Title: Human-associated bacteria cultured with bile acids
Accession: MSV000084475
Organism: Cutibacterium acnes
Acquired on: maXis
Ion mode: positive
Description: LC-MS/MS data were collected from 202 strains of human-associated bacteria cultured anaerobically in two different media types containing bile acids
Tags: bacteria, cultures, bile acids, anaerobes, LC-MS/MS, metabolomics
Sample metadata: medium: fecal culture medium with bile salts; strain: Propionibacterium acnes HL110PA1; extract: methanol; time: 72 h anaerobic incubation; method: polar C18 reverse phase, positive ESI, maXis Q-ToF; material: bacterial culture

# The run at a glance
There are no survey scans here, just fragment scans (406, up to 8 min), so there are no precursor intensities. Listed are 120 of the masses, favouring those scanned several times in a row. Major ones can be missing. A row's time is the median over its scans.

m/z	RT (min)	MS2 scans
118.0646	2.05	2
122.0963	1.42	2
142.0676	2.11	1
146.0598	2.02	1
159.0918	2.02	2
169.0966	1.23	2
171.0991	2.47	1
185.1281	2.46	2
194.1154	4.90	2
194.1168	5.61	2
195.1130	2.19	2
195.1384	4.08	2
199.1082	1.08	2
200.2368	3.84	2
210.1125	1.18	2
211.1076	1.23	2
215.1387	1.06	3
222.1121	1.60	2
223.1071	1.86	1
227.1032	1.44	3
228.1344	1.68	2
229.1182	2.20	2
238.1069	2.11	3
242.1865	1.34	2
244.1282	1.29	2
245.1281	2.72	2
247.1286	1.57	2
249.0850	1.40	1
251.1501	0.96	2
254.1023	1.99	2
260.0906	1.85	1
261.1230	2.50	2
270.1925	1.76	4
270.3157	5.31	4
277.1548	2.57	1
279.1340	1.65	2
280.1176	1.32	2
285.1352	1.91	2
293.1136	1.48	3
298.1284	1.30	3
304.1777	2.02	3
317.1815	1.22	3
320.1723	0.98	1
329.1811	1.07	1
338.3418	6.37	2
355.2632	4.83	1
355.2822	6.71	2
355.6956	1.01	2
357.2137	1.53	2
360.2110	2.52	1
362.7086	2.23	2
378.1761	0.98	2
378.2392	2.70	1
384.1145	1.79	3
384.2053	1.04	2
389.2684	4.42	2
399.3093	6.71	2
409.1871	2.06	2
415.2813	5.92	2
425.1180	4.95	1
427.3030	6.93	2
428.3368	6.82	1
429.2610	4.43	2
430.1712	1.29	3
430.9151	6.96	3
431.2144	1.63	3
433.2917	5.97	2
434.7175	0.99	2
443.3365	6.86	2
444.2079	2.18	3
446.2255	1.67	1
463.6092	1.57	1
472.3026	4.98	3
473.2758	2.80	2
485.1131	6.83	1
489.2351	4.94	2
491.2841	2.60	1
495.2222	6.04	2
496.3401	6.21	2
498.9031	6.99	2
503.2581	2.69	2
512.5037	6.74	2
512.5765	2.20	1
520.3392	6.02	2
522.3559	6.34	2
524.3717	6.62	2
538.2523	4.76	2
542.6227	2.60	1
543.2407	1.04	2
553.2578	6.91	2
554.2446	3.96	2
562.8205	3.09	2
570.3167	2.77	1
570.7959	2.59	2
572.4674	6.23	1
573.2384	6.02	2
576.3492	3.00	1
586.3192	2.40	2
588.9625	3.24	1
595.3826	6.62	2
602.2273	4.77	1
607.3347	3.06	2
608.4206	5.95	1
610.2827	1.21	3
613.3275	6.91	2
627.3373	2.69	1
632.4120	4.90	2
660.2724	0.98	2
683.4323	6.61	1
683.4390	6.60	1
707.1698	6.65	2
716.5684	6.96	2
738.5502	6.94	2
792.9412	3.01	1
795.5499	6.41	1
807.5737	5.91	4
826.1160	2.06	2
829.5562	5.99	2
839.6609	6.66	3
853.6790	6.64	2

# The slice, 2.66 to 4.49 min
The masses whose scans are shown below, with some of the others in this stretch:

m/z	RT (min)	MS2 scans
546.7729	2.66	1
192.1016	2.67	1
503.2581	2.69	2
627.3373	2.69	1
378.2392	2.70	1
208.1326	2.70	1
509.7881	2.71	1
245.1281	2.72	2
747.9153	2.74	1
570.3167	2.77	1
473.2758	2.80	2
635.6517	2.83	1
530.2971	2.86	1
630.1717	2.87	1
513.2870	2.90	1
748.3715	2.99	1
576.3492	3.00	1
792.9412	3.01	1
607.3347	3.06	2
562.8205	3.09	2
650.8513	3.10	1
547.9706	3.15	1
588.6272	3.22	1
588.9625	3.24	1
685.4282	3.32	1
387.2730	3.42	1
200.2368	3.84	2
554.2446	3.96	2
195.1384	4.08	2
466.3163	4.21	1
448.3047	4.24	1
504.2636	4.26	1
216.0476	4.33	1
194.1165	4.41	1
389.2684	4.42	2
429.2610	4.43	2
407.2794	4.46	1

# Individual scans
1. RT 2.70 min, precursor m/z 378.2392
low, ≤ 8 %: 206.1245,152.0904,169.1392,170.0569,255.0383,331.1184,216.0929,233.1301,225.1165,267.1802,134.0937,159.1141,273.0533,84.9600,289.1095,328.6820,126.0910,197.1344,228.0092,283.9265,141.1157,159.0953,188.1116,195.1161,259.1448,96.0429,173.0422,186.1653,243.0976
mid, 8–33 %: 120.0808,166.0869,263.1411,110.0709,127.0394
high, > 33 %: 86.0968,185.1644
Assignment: Ion C20H32N3O4+, likely [M+H]+ of C20H31N3O4; structure open. Confidence 0.77.
Possible structures for C20H31N3O4 [M+H]+ (probability):
- Leu-Val-Phe, CC(C)CC(N)C(=O)NC(C(=O)NC(Cc1ccccc1)C(=O)O)C(C)C, p=0.22
- Ile-Val-Phe, CCC(C)C(N)C(=O)NC(C(=O)NC(Cc1ccccc1)C(=O)O)C(C)C, p=0.10
- Val-Ile-Phe, CCC(C)C(NC(=O)C(N)C(C)C)C(=O)NC(Cc1ccccc1)C(=O)O, p=0.08
- Val-Leu-Phe, CC(C)CC(NC(=O)C(N)C(C)C)C(=O)NC(Cc1ccccc1)C(=O)O, p=0.08
- something else, p=0.52
Peaks:
- 263.1411: C17H17N3+•
- 259.1448: C15H19N2O2+ (loss of C5H13NO2)
- 195.1161: C15H15+
- 185.1644: C10H21N2O+ (loss of C10H11NO3)
- 166.0869: C9H12NO2+
- 127.0394: C6H7O3+
- 126.0910: C7H12NO+
- 120.0808: C8H10N+
- 110.0709: C5H8N3+
- 86.0968: C5H12N+

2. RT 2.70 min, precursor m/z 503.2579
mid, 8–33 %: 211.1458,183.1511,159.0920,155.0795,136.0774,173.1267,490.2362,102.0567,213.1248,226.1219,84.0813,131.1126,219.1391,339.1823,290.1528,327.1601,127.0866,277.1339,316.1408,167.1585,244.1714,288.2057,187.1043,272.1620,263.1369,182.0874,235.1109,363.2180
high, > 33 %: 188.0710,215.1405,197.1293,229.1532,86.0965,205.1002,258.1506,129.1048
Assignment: Low-mass fragments fit 86.0965 C5H12N+, 84.0813 C5H10N+. No confident formula. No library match.

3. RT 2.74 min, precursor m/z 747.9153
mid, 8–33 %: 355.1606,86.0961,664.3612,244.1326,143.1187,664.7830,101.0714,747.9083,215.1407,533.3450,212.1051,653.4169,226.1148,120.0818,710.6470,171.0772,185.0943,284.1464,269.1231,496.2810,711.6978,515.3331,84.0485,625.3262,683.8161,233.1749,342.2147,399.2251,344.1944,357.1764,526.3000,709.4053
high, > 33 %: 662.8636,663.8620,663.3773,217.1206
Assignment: Low-mass fragments fit 143.1187 C7H15N2O+, 101.0714 C4H9N2O+, 86.0961 C5H12N+. No confident formula. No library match.

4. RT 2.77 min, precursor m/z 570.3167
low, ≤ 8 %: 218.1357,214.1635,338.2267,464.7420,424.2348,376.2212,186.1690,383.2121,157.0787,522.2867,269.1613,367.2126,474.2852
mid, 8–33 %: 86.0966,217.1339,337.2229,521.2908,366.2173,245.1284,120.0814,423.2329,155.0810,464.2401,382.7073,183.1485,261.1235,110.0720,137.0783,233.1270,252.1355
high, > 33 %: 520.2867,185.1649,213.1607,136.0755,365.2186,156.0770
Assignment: Low-mass fragments fit 120.0814 C8H10N+, 86.0966 C5H12N+. No confident formula. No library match.

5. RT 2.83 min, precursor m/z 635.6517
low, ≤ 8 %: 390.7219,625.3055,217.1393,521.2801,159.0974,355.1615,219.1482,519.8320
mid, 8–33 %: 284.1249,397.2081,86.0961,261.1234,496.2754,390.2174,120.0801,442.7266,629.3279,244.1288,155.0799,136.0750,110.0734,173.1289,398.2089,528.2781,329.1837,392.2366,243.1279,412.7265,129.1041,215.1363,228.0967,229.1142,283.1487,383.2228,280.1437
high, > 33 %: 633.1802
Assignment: Low-mass fragments fit 120.0801 C8H10N+, 86.0961 C5H12N+. No confident formula. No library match.

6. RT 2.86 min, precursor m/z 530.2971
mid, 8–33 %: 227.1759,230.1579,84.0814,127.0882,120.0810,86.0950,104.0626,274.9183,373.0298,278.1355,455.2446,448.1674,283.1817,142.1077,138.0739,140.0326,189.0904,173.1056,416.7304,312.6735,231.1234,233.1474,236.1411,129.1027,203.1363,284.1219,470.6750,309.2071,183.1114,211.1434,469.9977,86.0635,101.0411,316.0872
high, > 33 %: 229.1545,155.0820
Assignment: Ion formula probably C27H40N5O6+. This scan alone may not settle the call. Confidence 0.84.
Possible structures for C27H39N5O6 [M+H]+ (probability):
- CCC(C)C(NC(=O)C1CCCN1C(=O)C(Cc1ccccc1)NC(=O)C1CCCN1C(=O)CN)C(=O)O, p=0.06
- CC(C)CC(NC(=O)C1CCCN1C(=O)C(Cc1ccccc1)NC(=O)C1CCCN1C(=O)CN)C(=O)O, p=0.05
- something else, p=0.89
Peaks:
- 283.1817: C18H23N2O+
- 278.1355: C10H20N3O6+
- 236.1411: C14H20O3+•
- 229.1545: C11H21N2O3+
- 227.1759: C12H23N2O2+
- 211.1434: C11H19N2O2+
- 189.0904: C12H13O2+
- 183.1114: C7H13N5O+•
- 155.0820: C7H11N2O2+
- 142.1077: C5H12N5+
- 140.0326: C4H4N4O2+•
- 129.1027: C6H13N2O+
- 120.0810: C8H10N+
- 104.0626: C8H8+•
- 84.0814: C5H10N+

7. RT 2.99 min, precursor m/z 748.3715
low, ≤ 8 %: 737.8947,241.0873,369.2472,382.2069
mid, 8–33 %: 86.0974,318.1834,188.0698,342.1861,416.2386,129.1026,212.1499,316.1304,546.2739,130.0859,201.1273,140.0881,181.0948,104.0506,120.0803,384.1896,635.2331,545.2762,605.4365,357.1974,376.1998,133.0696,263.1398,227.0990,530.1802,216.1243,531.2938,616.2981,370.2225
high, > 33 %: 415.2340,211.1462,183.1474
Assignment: Ion formula probably C35H54N7O9S+. Confidence 0.59.
Possible structures for C35H53N7O9S [M+H]+ (probability):
- CSCCC(NC(=O)C(NC(=O)C(N)C(C)O)C(C)O)C(=O)N1CCCC1C(=O)NC(CC(C)C)C(=O)NC(Cc1c[nH]c2ccccc12)C(=O)O, p=0.23
- something else, p=0.77
Peaks:
- 635.2331: C27H37N7O9S+•
- 530.1802: C23H28N7O6S+
- 263.1398: C14H19N2O3+
- 241.0873: C8H13N6OS+
- 227.0990: C5H15N4O6+
- 216.1243: C11H14N5+
- 201.1273: C14H17O+
- 188.0698: C11H10NO2+
- 130.0859: C6H12NO2+
- 129.1026: C6H13N2O+
- 120.0803: C8H10N+

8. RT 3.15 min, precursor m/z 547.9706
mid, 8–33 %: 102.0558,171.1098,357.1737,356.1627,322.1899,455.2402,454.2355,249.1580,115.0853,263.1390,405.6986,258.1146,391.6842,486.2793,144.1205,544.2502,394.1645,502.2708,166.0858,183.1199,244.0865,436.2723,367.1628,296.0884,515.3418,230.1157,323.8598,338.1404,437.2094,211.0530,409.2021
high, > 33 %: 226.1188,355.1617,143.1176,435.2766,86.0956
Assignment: Low-mass fragments fit 102.0558 C4H8NO2+, 86.0956 C5H12N+. No confident formula. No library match.

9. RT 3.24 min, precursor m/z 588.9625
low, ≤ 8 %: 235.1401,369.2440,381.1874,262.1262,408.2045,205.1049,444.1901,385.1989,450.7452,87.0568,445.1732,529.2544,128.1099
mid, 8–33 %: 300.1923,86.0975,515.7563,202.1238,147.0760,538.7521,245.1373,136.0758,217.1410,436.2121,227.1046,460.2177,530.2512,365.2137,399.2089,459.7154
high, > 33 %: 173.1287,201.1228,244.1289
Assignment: Low-mass fragments fit 147.0760 C5H11N2O3+, 136.0758 C8H10NO+. No confident formula. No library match.

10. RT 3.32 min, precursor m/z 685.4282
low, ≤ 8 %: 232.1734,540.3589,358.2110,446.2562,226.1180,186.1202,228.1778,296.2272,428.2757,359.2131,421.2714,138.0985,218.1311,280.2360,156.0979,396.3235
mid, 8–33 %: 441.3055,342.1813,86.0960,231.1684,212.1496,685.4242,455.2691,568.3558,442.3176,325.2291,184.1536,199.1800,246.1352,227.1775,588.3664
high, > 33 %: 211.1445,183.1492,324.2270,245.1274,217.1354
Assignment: Tentatively CCC(C)C(NC(=O)C(NC(=O)C1CCCN1C(=O)C(Cc1ccccc1)NC(=O)C1CCCN1)C(C)CC)C(=O)NC(C(=O)O)C(C)C or a related isomer (C36H56N6O7, [M+H]+). Confidence 0.52.
Possible structures for C36H56N6O7 [M+H]+ (probability):
- CCC(C)C(NC(=O)C(NC(=O)C1CCCN1C(=O)C(Cc1ccccc1)NC(=O)C1CCCN1)C(C)CC)C(=O)NC(C(=O)O)C(C)C, p=0.15
- something else, p=0.85
Peaks:
- 685.4242: C36H57N6O7+ (precursor)
- 568.3558: C27H48N6O7+•
- 540.3589: C35H46N3O2+
- 428.2757: C21H38N3O6+
- 359.2131: C24H27N2O+
- 342.1813: C19H24N3O3+
- 324.2270: C17H30N3O3+
- 246.1352: C12H16N5O+
- 245.1274: C14H17N2O2+
- 226.1180: C10H16N3O3+
- 211.1445: C11H19N2O2+
- 199.1800: C11H23N2O+
- 183.1492: C10H19N2O+
- 86.0960: C5H12N+

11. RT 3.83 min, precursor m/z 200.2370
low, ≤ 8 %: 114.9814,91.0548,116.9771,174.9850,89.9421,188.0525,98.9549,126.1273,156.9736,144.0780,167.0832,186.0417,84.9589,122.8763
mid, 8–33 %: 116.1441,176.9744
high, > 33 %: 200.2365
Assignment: Ion formula probably C13H30N+.

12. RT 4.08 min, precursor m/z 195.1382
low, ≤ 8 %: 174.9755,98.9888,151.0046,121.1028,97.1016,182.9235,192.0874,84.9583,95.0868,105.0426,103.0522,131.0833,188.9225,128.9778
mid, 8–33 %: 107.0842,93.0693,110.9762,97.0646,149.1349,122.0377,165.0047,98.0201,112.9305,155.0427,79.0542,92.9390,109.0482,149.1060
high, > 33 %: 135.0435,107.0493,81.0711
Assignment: Ion formula probably C12H19O2+.

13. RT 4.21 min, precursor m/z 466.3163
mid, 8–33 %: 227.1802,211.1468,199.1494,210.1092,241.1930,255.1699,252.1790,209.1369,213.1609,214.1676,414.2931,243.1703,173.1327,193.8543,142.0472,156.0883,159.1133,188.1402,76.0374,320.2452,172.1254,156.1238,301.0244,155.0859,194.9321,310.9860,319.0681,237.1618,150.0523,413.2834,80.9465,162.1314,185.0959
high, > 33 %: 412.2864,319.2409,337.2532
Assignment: Composition C26H44NO6+; not identified further.

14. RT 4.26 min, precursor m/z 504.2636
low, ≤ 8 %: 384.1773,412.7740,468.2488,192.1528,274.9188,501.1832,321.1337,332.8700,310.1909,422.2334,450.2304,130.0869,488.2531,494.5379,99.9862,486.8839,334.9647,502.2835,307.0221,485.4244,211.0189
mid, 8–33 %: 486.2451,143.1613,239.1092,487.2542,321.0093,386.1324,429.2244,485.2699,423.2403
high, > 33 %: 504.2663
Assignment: Losses from the precursor: 3 H2O to 450.2304. Low-mass fragments fit 130.0869 C6H12NO2+. No confident formula. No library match.

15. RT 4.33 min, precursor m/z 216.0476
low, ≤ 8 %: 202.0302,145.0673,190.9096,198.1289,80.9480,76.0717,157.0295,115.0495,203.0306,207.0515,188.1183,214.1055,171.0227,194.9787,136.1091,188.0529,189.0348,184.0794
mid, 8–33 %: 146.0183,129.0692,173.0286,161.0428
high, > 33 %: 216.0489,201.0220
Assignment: Composition C12H10NOS+; not identified further. This scan alone may not settle the call.

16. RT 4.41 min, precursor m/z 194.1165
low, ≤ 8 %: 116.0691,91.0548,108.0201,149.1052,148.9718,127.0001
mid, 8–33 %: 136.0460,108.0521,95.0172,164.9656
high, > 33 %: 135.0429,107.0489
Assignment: Composition C11H16NO2+; not identified further. This scan alone may not settle the call.

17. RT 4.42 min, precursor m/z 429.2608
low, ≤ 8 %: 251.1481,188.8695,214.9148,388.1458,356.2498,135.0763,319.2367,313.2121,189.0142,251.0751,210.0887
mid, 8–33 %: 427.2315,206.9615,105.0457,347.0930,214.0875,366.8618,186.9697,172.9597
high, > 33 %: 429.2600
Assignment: Ion formula probably C24H38NaO5+. This scan alone may not settle the call.

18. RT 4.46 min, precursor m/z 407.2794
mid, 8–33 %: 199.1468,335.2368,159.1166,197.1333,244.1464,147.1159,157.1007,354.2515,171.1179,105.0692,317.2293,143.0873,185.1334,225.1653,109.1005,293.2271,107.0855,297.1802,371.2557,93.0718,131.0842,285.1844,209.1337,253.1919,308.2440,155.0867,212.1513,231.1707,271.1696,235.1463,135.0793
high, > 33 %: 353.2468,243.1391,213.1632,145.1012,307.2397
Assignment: Level 3: C24H38O5 | [M+H]+ | 3-alpha-7-beta-12-keto or isomer | CC(CCC(=O)O)C1CCC2C3C(O)CC4CC(O)CCC4(C)C3CC(=O)C12C.
Peaks:
- 371.2557: C24H35O3+ (loss of 2 H2O)
- 353.2468: C24H33O2+ (loss of 3 H2O)
- 335.2368: C24H31O+
- 213.1632: C16H21+ (loss of C8H18O5)
- 199.1468: C15H19+
- 197.1333: C15H17+
- 185.1334: C14H17+
- 159.1166: C12H15+
- 157.1007: C12H13+
- 147.1159: C11H15+
- 145.1012: C11H13+
- 109.1005: C8H13+
- 107.0855: C8H11+
- 105.0692: C8H9+

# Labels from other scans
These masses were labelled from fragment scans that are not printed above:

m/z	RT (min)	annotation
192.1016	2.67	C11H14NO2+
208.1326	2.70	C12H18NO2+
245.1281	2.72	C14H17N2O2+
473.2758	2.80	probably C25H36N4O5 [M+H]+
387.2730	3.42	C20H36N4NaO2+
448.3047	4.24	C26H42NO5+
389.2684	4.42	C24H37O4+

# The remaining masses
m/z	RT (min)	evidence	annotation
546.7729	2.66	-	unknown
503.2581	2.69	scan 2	unknown
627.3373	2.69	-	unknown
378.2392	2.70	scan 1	probably C20H31N3O4 [M+H]+
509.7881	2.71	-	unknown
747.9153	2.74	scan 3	unknown
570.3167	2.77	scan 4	unknown
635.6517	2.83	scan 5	unknown
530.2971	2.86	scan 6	tentatively C27H40N5O6+
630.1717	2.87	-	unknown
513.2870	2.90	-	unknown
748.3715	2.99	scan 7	tentatively C35H54N7O9S+
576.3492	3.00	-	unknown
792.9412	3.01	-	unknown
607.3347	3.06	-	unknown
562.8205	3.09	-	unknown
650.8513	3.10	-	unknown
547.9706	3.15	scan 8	unknown
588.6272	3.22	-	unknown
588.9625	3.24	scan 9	unknown
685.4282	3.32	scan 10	tentatively CCC(C)C(NC(=O)C(NC(=O)C1CCCN1C(=O)C(Cc1ccccc1)NC(=O)C1CCCN1)C(C)CC)C(=O)NC(C(=O)O)C(C)C or an isomer, C36H56N6O7 [M+H]+
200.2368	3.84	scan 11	tentatively C13H30N+
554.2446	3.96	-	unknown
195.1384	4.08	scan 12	tentatively C12H19O2+
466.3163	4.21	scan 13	probably C26H44NO6+
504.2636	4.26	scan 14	unknown
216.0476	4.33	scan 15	probably C12H10NOS+
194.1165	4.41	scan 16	probably C11H16NO2+
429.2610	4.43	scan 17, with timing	probably [M+Na]+ of the molecule that gives 407.2794 (tentatively 3-alpha-7-beta-12-keto or an isomer)
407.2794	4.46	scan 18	tentatively 3-alpha-7-beta-12-keto or an isomer, C24H38O5 [M+H]+

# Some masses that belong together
- At 4.46 min, 2 masses probably come from one molecule, tentatively 3-alpha-7-beta-12-keto or an isomer (C24H38O5): 407.2794 [M+H]+ and 429.2610 [M+Na]+.